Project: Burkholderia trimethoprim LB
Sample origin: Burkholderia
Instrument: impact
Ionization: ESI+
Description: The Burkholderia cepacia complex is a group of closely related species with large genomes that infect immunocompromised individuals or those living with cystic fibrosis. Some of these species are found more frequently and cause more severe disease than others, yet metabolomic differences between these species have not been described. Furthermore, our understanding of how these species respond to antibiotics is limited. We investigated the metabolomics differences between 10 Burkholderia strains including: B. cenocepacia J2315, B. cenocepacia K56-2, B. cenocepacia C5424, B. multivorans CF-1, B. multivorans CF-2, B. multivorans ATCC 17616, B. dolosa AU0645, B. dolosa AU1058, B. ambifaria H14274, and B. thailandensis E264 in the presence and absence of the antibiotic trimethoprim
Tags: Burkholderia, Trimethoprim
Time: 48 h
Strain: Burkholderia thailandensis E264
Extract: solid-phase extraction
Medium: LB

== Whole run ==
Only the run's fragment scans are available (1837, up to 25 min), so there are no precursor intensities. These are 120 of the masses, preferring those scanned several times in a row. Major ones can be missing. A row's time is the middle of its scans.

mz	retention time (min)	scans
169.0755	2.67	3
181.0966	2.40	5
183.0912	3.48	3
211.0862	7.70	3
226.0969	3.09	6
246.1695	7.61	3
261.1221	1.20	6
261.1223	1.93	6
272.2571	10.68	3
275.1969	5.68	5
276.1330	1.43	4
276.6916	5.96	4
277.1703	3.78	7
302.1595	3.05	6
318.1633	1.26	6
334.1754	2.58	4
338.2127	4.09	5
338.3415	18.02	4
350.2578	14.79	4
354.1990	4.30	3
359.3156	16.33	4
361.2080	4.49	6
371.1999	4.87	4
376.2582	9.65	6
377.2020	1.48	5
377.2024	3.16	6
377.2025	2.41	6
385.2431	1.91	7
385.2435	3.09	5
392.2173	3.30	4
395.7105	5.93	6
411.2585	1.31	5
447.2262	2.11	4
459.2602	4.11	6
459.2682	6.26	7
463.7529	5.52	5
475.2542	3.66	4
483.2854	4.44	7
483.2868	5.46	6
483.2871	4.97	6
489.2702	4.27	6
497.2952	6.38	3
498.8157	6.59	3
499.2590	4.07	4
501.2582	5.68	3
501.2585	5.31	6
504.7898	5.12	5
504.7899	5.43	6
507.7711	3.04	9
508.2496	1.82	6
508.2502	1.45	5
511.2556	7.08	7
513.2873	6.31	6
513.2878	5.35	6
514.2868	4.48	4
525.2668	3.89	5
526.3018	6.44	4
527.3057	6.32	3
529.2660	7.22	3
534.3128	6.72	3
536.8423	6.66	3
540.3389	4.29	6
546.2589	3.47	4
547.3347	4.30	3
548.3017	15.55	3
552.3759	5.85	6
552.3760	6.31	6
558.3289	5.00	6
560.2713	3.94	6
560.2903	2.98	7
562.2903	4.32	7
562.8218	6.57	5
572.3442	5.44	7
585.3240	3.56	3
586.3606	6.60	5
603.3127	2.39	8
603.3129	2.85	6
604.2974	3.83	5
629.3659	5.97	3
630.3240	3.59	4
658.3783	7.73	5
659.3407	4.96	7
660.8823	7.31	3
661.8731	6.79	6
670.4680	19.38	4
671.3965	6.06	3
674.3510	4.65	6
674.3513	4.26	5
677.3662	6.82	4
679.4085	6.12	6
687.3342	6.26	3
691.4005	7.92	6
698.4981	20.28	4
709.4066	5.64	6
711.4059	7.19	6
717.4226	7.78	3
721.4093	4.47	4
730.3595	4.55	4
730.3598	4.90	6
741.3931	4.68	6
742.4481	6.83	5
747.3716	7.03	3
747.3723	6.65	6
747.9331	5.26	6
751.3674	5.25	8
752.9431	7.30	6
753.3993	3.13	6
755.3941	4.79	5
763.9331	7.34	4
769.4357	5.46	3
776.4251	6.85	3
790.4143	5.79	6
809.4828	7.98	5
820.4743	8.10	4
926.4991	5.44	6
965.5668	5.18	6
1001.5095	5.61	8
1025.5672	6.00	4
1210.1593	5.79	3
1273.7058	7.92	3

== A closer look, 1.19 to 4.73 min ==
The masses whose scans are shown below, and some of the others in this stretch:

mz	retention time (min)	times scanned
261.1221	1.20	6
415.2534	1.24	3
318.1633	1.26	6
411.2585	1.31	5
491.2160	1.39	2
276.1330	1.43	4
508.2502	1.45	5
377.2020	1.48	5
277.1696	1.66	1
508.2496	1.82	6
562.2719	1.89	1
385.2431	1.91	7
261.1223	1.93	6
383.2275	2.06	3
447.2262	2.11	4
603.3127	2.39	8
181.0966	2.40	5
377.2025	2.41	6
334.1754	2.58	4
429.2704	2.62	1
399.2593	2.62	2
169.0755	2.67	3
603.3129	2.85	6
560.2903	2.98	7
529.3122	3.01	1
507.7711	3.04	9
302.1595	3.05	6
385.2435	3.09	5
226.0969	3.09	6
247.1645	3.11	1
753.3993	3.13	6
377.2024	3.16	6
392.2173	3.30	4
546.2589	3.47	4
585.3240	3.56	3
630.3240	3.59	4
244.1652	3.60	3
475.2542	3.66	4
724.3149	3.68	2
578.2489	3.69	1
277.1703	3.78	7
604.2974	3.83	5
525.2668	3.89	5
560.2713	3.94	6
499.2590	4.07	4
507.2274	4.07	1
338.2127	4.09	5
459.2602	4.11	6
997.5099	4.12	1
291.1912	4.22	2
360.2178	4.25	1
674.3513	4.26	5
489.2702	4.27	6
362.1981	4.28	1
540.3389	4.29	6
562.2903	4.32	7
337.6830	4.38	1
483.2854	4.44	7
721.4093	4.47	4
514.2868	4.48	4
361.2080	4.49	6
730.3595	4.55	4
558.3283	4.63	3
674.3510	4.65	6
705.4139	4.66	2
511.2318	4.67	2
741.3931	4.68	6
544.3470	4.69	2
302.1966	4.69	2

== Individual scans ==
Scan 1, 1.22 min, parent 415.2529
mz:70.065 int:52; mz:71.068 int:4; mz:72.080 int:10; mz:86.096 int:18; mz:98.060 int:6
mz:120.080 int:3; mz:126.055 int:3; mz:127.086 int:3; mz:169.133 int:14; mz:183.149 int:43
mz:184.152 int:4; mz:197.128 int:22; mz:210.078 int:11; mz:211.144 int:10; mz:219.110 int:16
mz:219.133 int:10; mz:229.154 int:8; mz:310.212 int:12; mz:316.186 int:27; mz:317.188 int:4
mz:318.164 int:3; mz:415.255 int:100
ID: Likely formula C19H34N4O6 ([M+H]+, ion C19H35N4O6+). Class: Polypeptides.
Possible structures for C19H34N4O6 [M+H]+ (probability):
  CC(C)CC(NC(=O)C1CCCN1C(=O)C(N)C(C)C)C(=O)NC(CO)C(=O)O (in silico), p=8%
  CCC(C)C(NC(=O)C1CCCN1C(=O)C(N)C(C)C)C(=O)NC(CO)C(=O)O (in silico), p=6%
  not listed, p=86%
Peaks:
  415.255 = C19H35N4O6+ (precursor)
  318.164 = C13H24N3O6+
  316.186 = C14H26N3O5+
  310.212 = C16H28N3O3+
  229.154 = C11H21N2O3+
  219.133 = C9H19N2O4+
  210.078 = C13H10N2O+•
  197.128 = C10H17N2O2+
  169.133 = C9H17N2O+
  127.086 = C6H11N2O+
  126.055 = C6H8NO2+
  98.060 = C5H8NO+
  86.096 = C5H12N+
  72.080 = C4H10N+
  70.065 = C4H8N+

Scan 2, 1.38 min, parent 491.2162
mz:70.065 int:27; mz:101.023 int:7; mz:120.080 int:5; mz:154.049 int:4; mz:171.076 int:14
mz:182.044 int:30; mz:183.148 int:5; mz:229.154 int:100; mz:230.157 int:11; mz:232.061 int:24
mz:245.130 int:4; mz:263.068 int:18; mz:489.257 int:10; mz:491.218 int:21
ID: Likely formula C20H34N4O8S ([M+H]+, ion C20H35N4O8S+). Class: Polypeptides.
Peaks:
  491.218 = C20H35N4O8S+ (precursor)
  229.154 = C11H21N2O3+
  182.044 = C8H8NO4+
  171.076 = C7H11N2O3+
  101.023 = C4H5O3+
  70.065 = C4H8N+

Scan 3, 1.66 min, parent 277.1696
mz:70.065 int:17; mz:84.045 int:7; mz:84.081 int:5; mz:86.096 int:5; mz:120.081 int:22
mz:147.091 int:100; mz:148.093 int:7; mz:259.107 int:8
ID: Level 4: C19H21N2+.
Peaks:
  147.091 = C9H11N2+
  86.096 = C5H12N+
  84.081 = C5H10N+
  70.065 = C4H8N+

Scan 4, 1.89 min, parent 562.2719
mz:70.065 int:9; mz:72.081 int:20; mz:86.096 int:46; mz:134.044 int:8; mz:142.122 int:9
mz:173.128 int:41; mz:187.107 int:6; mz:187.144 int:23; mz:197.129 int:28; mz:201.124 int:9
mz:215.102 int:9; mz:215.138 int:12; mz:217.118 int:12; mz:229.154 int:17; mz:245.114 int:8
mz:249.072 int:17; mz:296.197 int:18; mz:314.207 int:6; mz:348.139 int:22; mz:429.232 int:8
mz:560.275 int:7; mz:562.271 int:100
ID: Likely formula C23H39N5O11 ([M+H]+, ion C23H40N5O11+). Class: Carboxylic acids and derivatives.
Possible structures for C23H39N5O11 [M+H]+ (probability):
  CCC(C)C(N)C(=O)NC(C(=O)NC(C(=O)NC(CC(=O)O)C(=O)NC(CC(=O)O)C(=O)O)C(C)C)C(C)O (in silico), p=17%
  not listed, p=83%
Peaks:
  562.271 = C23H40N5O11+ (precursor)
  348.139 = C13H22N3O8+
  314.207 = C15H28N3O4+
  296.197 = C15H26N3O3+
  249.072 = C8H13N2O7+
  245.114 = C10H17N2O5+
  229.154 = C11H21N2O3+
  217.118 = C9H17N2O4+
  215.102 = C9H15N2O4+
  201.124 = C9H17N2O3+
  197.129 = C10H17N2O2+
  187.144 = C9H19N2O2+
  187.107 = C8H15N2O3+
  173.128 = C8H17N2O2+
  142.122 = C8H16NO+
  134.044 = C4H8NO4+
  86.096 = C5H12N+
  72.081 = C4H10N+
  70.065 = C4H8N+

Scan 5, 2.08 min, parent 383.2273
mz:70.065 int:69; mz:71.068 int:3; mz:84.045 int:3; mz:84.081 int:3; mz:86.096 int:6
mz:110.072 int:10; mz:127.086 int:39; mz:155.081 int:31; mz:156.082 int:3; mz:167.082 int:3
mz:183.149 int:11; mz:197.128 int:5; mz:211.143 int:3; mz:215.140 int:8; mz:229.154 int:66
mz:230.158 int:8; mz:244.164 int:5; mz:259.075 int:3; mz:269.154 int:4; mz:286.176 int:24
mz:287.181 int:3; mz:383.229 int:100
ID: Likely formula C18H30N4O5 ([M+H]+, ion C18H31N4O5+). Class: Polypeptides.
Possible structures for C18H30N4O5 [M+H]+ (probability):
  CCC(C)C(NC(=O)C1CCCN1C(=O)CNC(=O)C1CCCN1)C(=O)O (in silico), p=13%
  CC(C)CC(NC(=O)C1CCCN1C(=O)CNC(=O)C1CCCN1)C(=O)O (in silico), p=5%
  not listed, p=82%
Peaks:
  383.229 = C18H31N4O5+ (precursor)
  286.176 = C13H24N3O4+
  244.164 = C11H22N3O3+
  229.154 = C11H21N2O3+
  215.140 = C10H19N2O3+
  197.128 = C10H17N2O2+
  167.082 = C8H11N2O2+
  155.081 = C7H11N2O2+
  127.086 = C6H11N2O+
  110.072 = C5H8N3+
  86.096 = C5H12N+
  84.081 = C5H10N+
  84.045 = C4H6NO+
  70.065 = C4H8N+

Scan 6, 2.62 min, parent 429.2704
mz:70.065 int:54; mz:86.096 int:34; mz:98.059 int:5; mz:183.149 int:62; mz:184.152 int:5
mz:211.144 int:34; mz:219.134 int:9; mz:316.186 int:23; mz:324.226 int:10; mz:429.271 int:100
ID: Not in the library, but it fragments like diprotin A (CCC(C)C(N)C(=O)N1CCCC1C(=O)NC(C(=O)O)C(C)CC) offset by +87.0320 = +C3H5NO2. 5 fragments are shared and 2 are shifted. Formula C20H36N4O6, [M+H]+. Treat the relationship as a lead only.
Peaks:
  429.271 = C20H37N4O6+ (precursor)
  316.186 = C14H26N3O5+
  219.134 = C9H19N2O4+
  98.059 = C5H8NO+
  86.096 = C5H12N+
  70.065 = C4H8N+

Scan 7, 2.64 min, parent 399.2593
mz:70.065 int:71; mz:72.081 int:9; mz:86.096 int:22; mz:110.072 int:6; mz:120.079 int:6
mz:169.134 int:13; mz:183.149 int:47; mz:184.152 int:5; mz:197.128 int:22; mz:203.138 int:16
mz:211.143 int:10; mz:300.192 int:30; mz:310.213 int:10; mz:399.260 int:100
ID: Likely formula C19H34N4O5 ([M+H]+, ion C19H35N4O5+). Class: Polypeptides.
Peaks:
  399.260 = C19H35N4O5+ (precursor)
  310.213 = C16H28N3O3+
  300.192 = C14H26N3O4+
  203.138 = C9H19N2O3+
  197.128 = C10H17N2O2+
  169.134 = C9H17N2O+
  110.072 = C5H8N3+
  86.096 = C5H12N+
  72.081 = C4H10N+
  70.065 = C4H8N+

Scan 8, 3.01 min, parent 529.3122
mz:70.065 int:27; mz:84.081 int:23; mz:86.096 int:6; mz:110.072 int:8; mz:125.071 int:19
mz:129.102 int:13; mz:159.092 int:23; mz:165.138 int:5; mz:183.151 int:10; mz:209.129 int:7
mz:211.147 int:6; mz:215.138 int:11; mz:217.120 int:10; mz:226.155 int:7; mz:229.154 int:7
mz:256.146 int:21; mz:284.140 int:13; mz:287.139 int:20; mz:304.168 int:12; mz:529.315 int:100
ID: Likely formula C27H40N6O5 ([M+H]+, ion C27H41N6O5+). Class: Polypeptides.
Possible structures for C27H40N6O5 [M+H]+ (probability):
  CC(C)C(NC(=O)C(Cc1c[nH]c2ccccc12)NC(=O)C1CCCN1C(=O)C(N)CCCCN)C(=O)O (in silico), p=17%
  not listed, p=83%
Peaks:
  529.315 = C27H41N6O5+ (precursor)
  287.139 = C16H19N2O3+
  284.140 = C16H18N3O2+
  229.154 = C11H21N2O3+
  226.155 = C11H20N3O2+
  217.120 = C10H13N6+
  215.138 = C10H19N2O3+
  209.129 = C11H17N2O2+
  165.138 = C10H17N2+
  159.092 = C10H11N2+
  129.102 = C6H13N2O+
  125.071 = C6H9N2O+
  110.072 = C5H8N3+
  86.096 = C5H12N+
  84.081 = C5H10N+
  70.065 = C4H8N+

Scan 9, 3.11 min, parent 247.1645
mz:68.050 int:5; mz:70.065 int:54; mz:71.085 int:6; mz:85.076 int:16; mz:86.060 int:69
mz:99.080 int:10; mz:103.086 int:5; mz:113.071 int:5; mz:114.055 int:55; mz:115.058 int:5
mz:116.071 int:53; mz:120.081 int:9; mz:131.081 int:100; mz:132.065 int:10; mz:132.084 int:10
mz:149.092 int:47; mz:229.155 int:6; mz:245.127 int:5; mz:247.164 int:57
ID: The ion is C11H23N2O4+. Class: Carboxylic acids and derivatives.
Peaks:
  247.164 = C11H23N2O4+ (precursor)
  229.155 = C11H21N2O3+
  149.092 = C5H13N2O3+
  132.065 = C5H10NO3+
  131.081 = C5H11N2O2+
  116.071 = C5H10NO2+
  114.055 = C5H8NO2+
  113.071 = C5H9N2O+
  103.086 = C4H11N2O+
  99.080 = C6H11O+
  86.060 = C4H8NO+
  85.076 = C4H9N2+
  71.085 = C5H11+
  70.065 = C4H8N+
  68.050 = C4H6N+

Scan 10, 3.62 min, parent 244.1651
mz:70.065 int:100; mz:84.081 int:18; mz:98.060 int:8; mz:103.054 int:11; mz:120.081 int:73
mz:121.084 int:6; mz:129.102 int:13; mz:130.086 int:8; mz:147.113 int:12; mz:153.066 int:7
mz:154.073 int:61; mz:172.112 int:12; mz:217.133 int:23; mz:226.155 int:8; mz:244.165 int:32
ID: Likely formula C11H21N3O3 ([M+H]+, ion C11H22N3O3+). Class: Carboxylic acids and derivatives.
Possible structures for C11H21N3O3 [M+H]+ (probability):
  prolyllysine, NCCCCC(NC(=O)C1CCCN1)C(=O)O, p=15%
  N6-Prolyl-Lysine, NC(CCCCNC(=O)C1CCCN1)C(=O)O, p=4%
  not listed, p=81%
Peaks:
  244.165 = C11H22N3O3+ (precursor)
  226.155 = C11H20N3O2+
  154.073 = C7H10N2O2+•
  147.113 = C6H15N2O2+
  130.086 = C6H12NO2+
  129.102 = C6H13N2O+
  103.054 = C8H7+
  98.060 = C5H8NO+
  84.081 = C5H10N+
  70.065 = C4H8N+

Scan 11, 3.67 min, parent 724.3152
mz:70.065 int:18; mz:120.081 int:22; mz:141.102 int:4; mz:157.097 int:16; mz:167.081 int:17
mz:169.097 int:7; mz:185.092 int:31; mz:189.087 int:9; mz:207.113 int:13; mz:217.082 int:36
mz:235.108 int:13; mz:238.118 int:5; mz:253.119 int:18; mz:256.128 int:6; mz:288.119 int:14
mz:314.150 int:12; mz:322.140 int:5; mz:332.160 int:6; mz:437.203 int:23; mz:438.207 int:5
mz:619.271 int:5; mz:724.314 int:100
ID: Likely formula C31H45N7O13 ([M+H]+, ion C31H46N7O13+).
Peaks:
  724.314 = C31H46N7O13+ (precursor)
  619.271 = C28H39N6O10+
  314.150 = C17H20N3O3+
  238.118 = C11H16N3O3+
  235.108 = C12H15N2O3+
  207.113 = C11H15N2O2+
  185.092 = C8H13N2O3+
  169.097 = C8H13N2O2+
  167.081 = C8H11N2O2+
  157.097 = C7H13N2O2+
  141.102 = C7H13N2O+
  70.065 = C4H8N+

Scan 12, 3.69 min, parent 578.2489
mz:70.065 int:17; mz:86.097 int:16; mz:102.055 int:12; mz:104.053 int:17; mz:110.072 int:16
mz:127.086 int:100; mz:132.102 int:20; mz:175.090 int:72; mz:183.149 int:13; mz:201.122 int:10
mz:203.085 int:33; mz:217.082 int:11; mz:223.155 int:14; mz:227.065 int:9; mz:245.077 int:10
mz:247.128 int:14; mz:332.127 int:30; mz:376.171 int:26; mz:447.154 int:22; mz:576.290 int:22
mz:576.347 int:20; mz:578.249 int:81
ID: Likely formula C23H39N5O10S ([M+H]+, ion C23H40N5O10S+). Class: Carboxylic acids and derivatives.
Possible structures for C23H39N5O10S [M+H]+ (probability):
  CCC(C)C(NC(=O)C(CC(=O)O)NC(=O)C(CCC(=O)O)NC(=O)C(CCSC)NC(=O)C(C)N)C(=O)O (in silico), p=10%
  not listed, p=90%
Peaks:
  578.249 = C23H40N5O10S+ (precursor)
  447.154 = C17H27N4O8S+
  376.171 = C15H26N3O8+
  247.128 = C10H19N2O5+
  245.077 = C9H13N2O6+
  227.065 = C9H11N2O5+
  217.082 = C8H13N2O5+
  201.122 = C9H17N2O3+
  175.090 = C7H15N2OS+
  132.102 = C6H14NO2+
  127.086 = C6H11N2O+
  110.072 = C5H8N3+
  104.053 = C4H10NS+
  102.055 = C4H8NO2+
  86.097 = C5H12N+
  70.065 = C4H8N+

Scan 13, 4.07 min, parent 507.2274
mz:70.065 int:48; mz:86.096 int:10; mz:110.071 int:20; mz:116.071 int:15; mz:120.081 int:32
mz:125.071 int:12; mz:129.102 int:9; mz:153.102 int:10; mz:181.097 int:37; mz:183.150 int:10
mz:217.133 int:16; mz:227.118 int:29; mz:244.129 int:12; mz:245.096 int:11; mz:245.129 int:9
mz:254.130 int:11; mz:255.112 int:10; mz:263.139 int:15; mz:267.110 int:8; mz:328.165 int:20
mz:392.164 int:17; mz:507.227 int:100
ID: Likely formula C24H34N4O6S ([M+H]+, ion C24H35N4O6S+). Class: Polypeptides.
Possible structures for C24H34N4O6S [M+H]+ (probability):
  CS(=O)CCC(N)C(=O)N1CCCC1C(=O)NC(Cc1ccccc1)C(=O)N1CCCC1C(=O)O (in silico), p=11%
  not listed, p=89%
Peaks:
  507.227 = C24H35N4O6S+ (precursor)
  392.164 = C19H26N3O4S+
  328.165 = C18H22N3O3+
  263.139 = C14H19N2O3+
  245.129 = C14H17N2O2+
  244.129 = C10H18N3O4+
  217.133 = C13H17N2O+
  181.097 = C9H13N2O2+
  153.102 = C8H13N2O+
  129.102 = C6H13N2O+
  125.071 = C6H9N2O+
  116.071 = C5H10NO2+
  110.071 = C5H8N3+
  86.096 = C5H12N+
  70.065 = C4H8N+

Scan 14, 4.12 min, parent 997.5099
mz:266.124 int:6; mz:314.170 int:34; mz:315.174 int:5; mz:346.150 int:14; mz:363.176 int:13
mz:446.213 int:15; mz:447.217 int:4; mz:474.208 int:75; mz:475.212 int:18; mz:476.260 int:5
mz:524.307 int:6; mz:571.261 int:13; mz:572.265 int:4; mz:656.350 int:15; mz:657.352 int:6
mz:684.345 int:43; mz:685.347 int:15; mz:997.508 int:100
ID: Likely formula C46H68N12O13 ([M+H]+, ion C46H69N12O13+).
Possible structures for C46H68N12O13 [M+H]+ (probability):
  CC(C)CC(NC(=O)C1CCCN1C(=O)C(CCC(N)=O)NC(=O)C(Cc1cnc[nH]1)NC(=O)C1CCCN1C(=O)C1CCC(=O)N1)C(=O)N1CCCC1C(=O)N1CCCC1C(=O)NC(C(=O)O)C(C)O (in silico), p=8%
  CCC(C)C(NC(=O)C1CCCN1C(=O)C(CCC(N)=O)NC(=O)C(Cc1cnc[nH]1)NC(=O)C1CCCN1C(=O)C1CCC(=O)N1)C(=O)N1CCCC1C(=O)N1CCCC1C(=O)NC(C(=O)O)C(C)O (in silico), p=3%
  not listed, p=89%

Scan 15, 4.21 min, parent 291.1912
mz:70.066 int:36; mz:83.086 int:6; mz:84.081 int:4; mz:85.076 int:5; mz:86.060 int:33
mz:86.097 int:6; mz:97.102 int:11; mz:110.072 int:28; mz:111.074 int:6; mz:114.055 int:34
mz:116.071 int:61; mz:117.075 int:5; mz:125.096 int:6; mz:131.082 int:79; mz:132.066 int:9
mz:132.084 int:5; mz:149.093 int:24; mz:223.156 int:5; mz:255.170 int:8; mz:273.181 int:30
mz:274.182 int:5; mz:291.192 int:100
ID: Likely formula C13H26N2O5 ([M+H]+, ion C13H27N2O5+). Class: Carboxylic acids and derivatives.
Possible structures for C13H26N2O5 [M+H]+ (probability):
  CCCCCC(O)CC(=O)N(O)CCCC(N)C(=O)O (in silico), p=16%
  not listed, p=84%
Peaks:
  291.192 = C13H27N2O5+ (precursor)
  273.181 = C13H25N2O4+
  255.170 = C13H23N2O3+
  149.093 = C5H13N2O3+
  132.066 = C5H10NO3+
  131.082 = C5H11N2O2+
  125.096 = C8H13O+
  116.071 = C5H10NO2+
  114.055 = C5H8NO2+
  97.102 = C7H13+
  86.097 = C5H12N+
  86.060 = C4H8NO+
  85.076 = C4H9N2+
  84.081 = C5H10N+
  83.086 = C6H11+
  70.066 = C4H8N+

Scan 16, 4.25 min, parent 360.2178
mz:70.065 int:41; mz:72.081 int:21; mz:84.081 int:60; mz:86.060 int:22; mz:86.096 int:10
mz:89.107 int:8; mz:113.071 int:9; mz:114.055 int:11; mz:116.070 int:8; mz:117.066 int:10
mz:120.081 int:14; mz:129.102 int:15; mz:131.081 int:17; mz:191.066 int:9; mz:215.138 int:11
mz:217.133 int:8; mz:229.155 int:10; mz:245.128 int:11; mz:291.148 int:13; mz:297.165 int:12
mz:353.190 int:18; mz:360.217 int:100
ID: Fragments with one fitting formula: 131.081 C5H11N2O2+, 116.070 C5H10NO2+, 114.055 C5H8NO2+, 113.071 C5H9N2O+, 89.107 C4H13N2+, 86.096 C5H12N+, 86.060 C4H8NO+, 84.081 C5H10N+, 72.081 C4H10N+, 70.065 C4H8N+.

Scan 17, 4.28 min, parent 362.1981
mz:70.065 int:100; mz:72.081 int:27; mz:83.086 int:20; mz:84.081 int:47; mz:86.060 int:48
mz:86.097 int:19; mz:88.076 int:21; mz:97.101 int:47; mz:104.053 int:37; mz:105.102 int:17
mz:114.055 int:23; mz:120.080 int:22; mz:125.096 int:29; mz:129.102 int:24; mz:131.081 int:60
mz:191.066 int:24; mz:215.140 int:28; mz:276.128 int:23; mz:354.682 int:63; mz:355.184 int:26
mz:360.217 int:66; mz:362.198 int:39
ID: Fragments with one fitting formula: 114.055 C5H8NO2+, 105.102 C4H13N2O+, 97.101 C7H13+, 88.076 C4H10NO+, 86.097 C5H12N+, 86.060 C4H8NO+, 84.081 C5H10N+, 83.086 C6H11+, 72.081 C4H10N+, 70.065 C4H8N+.

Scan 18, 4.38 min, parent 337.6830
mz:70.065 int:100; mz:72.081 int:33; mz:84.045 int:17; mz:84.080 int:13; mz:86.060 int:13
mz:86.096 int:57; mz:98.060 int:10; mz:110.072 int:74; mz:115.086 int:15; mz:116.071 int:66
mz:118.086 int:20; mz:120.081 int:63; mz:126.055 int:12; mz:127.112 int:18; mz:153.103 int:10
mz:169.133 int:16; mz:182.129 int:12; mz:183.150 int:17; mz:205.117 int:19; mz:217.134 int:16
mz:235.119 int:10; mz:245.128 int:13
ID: Fragments with one fitting formula: 118.086 C5H12NO2+, 116.071 C5H10NO2+, 115.086 C5H11N2O+, 86.096 C5H12N+, 86.060 C4H8NO+, 84.080 C5H10N+, 84.045 C4H6NO+, 72.081 C4H10N+, 70.065 C4H8N+.

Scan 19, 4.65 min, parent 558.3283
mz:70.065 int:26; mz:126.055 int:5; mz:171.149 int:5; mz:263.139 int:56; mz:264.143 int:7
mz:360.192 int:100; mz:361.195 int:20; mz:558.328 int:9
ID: Likely CC(C)C(N)C(=O)NC(C(=O)N1CCCC1C(=O)N1CCCC1C(=O)NC(Cc1ccccc1)C(=O)O)C(C)C or a close isomer (C29H43N5O6, [M+H]+). Class: Polypeptides.
Peaks:
  558.328 = C29H44N5O6+ (precursor)
  360.192 = C19H26N3O4+
  263.139 = C14H19N2O3+
  171.149 = C9H19N2O+
  126.055 = C6H8NO2+
  70.065 = C4H8N+

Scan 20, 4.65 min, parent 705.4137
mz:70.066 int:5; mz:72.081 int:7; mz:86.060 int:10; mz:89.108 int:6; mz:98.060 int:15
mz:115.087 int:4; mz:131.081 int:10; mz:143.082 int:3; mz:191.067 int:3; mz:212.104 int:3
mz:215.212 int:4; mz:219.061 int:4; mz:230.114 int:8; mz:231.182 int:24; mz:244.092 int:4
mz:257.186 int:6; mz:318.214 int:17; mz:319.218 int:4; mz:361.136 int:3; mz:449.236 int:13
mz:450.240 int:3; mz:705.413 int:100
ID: Fragments with one fitting formula: 115.087 C5H11N2O+, 98.060 C5H8NO+, 89.108 C4H13N2+, 86.060 C4H8NO+, 72.081 C4H10N+, 70.066 C4H8N+.

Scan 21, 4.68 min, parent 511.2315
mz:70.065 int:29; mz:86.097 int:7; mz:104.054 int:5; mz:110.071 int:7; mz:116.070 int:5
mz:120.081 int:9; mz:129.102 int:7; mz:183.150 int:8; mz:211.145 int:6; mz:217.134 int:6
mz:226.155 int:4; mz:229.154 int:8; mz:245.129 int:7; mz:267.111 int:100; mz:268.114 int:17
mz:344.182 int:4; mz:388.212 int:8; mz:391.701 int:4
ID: The ion is C28H32N4NaO4+. Class: Carboxylic acids and derivatives.
Peaks:
  344.182 = C18H27NNaO4+
  217.134 = C13H17N2O+
  129.102 = C6H13N2O+
  116.070 = C5H10NO2+
  110.071 = C5H8N3+
  86.097 = C5H12N+
  70.065 = C4H8N+

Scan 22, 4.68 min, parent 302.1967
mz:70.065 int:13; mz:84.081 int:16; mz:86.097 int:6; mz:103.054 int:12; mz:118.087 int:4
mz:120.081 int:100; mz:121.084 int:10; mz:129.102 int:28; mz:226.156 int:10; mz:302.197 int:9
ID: Fragments with one fitting formula: 86.097 C5H12N+, 84.081 C5H10N+, 70.065 C4H8N+. Ranked ion formulas (unconfirmed): C15H28NO5+ 0.38.

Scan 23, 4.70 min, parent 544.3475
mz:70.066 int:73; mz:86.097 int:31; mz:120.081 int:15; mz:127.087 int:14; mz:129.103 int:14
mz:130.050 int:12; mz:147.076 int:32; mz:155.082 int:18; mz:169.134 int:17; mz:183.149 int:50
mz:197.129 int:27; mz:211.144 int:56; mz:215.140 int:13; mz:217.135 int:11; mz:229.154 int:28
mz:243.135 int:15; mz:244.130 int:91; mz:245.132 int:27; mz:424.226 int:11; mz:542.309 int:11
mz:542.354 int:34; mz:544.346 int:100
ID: Fragments with one fitting formula: 147.076 C5H11N2O3+, 130.050 C5H8NO3+, 129.103 C6H13N2O+, 127.087 C6H11N2O+, 86.097 C5H12N+, 70.066 C4H8N+.

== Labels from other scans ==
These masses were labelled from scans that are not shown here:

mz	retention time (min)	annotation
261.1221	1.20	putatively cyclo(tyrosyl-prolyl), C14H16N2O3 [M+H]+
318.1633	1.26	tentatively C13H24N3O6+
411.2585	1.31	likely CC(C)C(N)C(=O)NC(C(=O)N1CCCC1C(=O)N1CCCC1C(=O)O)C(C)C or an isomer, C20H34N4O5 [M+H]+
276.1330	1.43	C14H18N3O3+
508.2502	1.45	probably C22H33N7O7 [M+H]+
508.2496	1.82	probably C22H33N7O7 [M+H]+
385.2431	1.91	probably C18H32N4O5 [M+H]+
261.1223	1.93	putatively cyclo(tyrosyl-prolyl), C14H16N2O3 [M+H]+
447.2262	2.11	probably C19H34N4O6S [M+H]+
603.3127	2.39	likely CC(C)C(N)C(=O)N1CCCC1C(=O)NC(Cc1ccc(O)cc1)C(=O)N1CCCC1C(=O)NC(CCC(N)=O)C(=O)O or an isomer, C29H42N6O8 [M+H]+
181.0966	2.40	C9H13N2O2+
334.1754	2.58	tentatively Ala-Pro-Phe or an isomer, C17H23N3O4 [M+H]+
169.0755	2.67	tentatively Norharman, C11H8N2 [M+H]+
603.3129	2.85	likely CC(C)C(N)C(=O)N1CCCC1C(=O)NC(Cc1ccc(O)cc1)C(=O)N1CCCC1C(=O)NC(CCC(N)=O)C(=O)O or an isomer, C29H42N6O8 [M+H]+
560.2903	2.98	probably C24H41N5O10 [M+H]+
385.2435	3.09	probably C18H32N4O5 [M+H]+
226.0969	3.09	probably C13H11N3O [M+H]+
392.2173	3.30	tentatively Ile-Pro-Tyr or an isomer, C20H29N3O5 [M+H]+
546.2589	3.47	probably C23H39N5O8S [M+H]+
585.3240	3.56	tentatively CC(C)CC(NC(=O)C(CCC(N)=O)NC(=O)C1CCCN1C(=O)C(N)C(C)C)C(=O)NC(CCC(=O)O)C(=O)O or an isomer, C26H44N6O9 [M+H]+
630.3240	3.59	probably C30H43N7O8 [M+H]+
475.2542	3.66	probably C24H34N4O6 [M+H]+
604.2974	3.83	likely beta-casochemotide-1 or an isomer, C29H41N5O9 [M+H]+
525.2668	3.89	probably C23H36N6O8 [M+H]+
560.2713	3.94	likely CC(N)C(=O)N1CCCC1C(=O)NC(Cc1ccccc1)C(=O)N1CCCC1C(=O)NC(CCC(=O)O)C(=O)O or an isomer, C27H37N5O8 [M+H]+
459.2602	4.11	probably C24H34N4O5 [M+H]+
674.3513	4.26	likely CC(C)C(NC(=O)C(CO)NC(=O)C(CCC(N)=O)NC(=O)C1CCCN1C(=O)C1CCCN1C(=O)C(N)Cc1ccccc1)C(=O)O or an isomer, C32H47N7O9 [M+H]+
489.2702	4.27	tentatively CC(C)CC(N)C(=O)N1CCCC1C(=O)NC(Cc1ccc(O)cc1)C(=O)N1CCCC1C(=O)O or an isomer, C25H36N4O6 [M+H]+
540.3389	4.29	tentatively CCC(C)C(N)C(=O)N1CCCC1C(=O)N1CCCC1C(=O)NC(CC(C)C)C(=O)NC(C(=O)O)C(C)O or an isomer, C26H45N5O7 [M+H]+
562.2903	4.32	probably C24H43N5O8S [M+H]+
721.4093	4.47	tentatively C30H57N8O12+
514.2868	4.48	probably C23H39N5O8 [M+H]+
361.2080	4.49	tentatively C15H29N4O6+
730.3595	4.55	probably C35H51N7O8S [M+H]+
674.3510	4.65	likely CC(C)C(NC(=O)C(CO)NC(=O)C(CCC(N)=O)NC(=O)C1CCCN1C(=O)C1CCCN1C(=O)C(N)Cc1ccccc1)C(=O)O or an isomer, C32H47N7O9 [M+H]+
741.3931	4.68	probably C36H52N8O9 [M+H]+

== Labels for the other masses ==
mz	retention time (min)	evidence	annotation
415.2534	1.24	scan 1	probably C19H34N4O6 [M+H]+
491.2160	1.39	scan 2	probably C20H34N4O8S [M+H]+
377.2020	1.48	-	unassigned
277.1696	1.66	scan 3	C19H21N2+
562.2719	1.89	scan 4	probably C23H39N5O11 [M+H]+
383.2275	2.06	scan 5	probably C18H30N4O5 [M+H]+
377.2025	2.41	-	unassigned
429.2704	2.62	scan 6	probably C20H36N4O6 [M+H]+
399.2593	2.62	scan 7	probably C19H34N4O5 [M+H]+
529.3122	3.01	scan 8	probably C27H40N6O5 [M+H]+
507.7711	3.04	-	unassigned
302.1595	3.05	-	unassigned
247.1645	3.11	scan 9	C11H23N2O4+
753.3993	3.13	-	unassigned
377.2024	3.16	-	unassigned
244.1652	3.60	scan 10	probably C11H21N3O3 [M+H]+
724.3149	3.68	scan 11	probably C31H45N7O13 [M+H]+
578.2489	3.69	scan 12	probably C23H39N5O10S [M+H]+
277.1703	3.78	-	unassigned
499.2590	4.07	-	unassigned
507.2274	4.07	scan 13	probably C24H34N4O6S [M+H]+
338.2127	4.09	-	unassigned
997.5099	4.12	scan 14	probably C46H68N12O13 [M+H]+
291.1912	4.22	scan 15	probably C13H26N2O5 [M+H]+
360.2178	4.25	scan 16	unassigned
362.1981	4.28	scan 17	unassigned
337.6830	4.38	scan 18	unassigned
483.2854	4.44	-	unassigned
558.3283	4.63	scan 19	likely CC(C)C(N)C(=O)NC(C(=O)N1CCCC1C(=O)N1CCCC1C(=O)NC(Cc1ccccc1)C(=O)O)C(C)C or an isomer, C29H43N5O6 [M+H]+
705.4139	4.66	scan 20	unassigned
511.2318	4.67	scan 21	C28H32N4NaO4+
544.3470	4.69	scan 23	unassigned
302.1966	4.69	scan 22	unassigned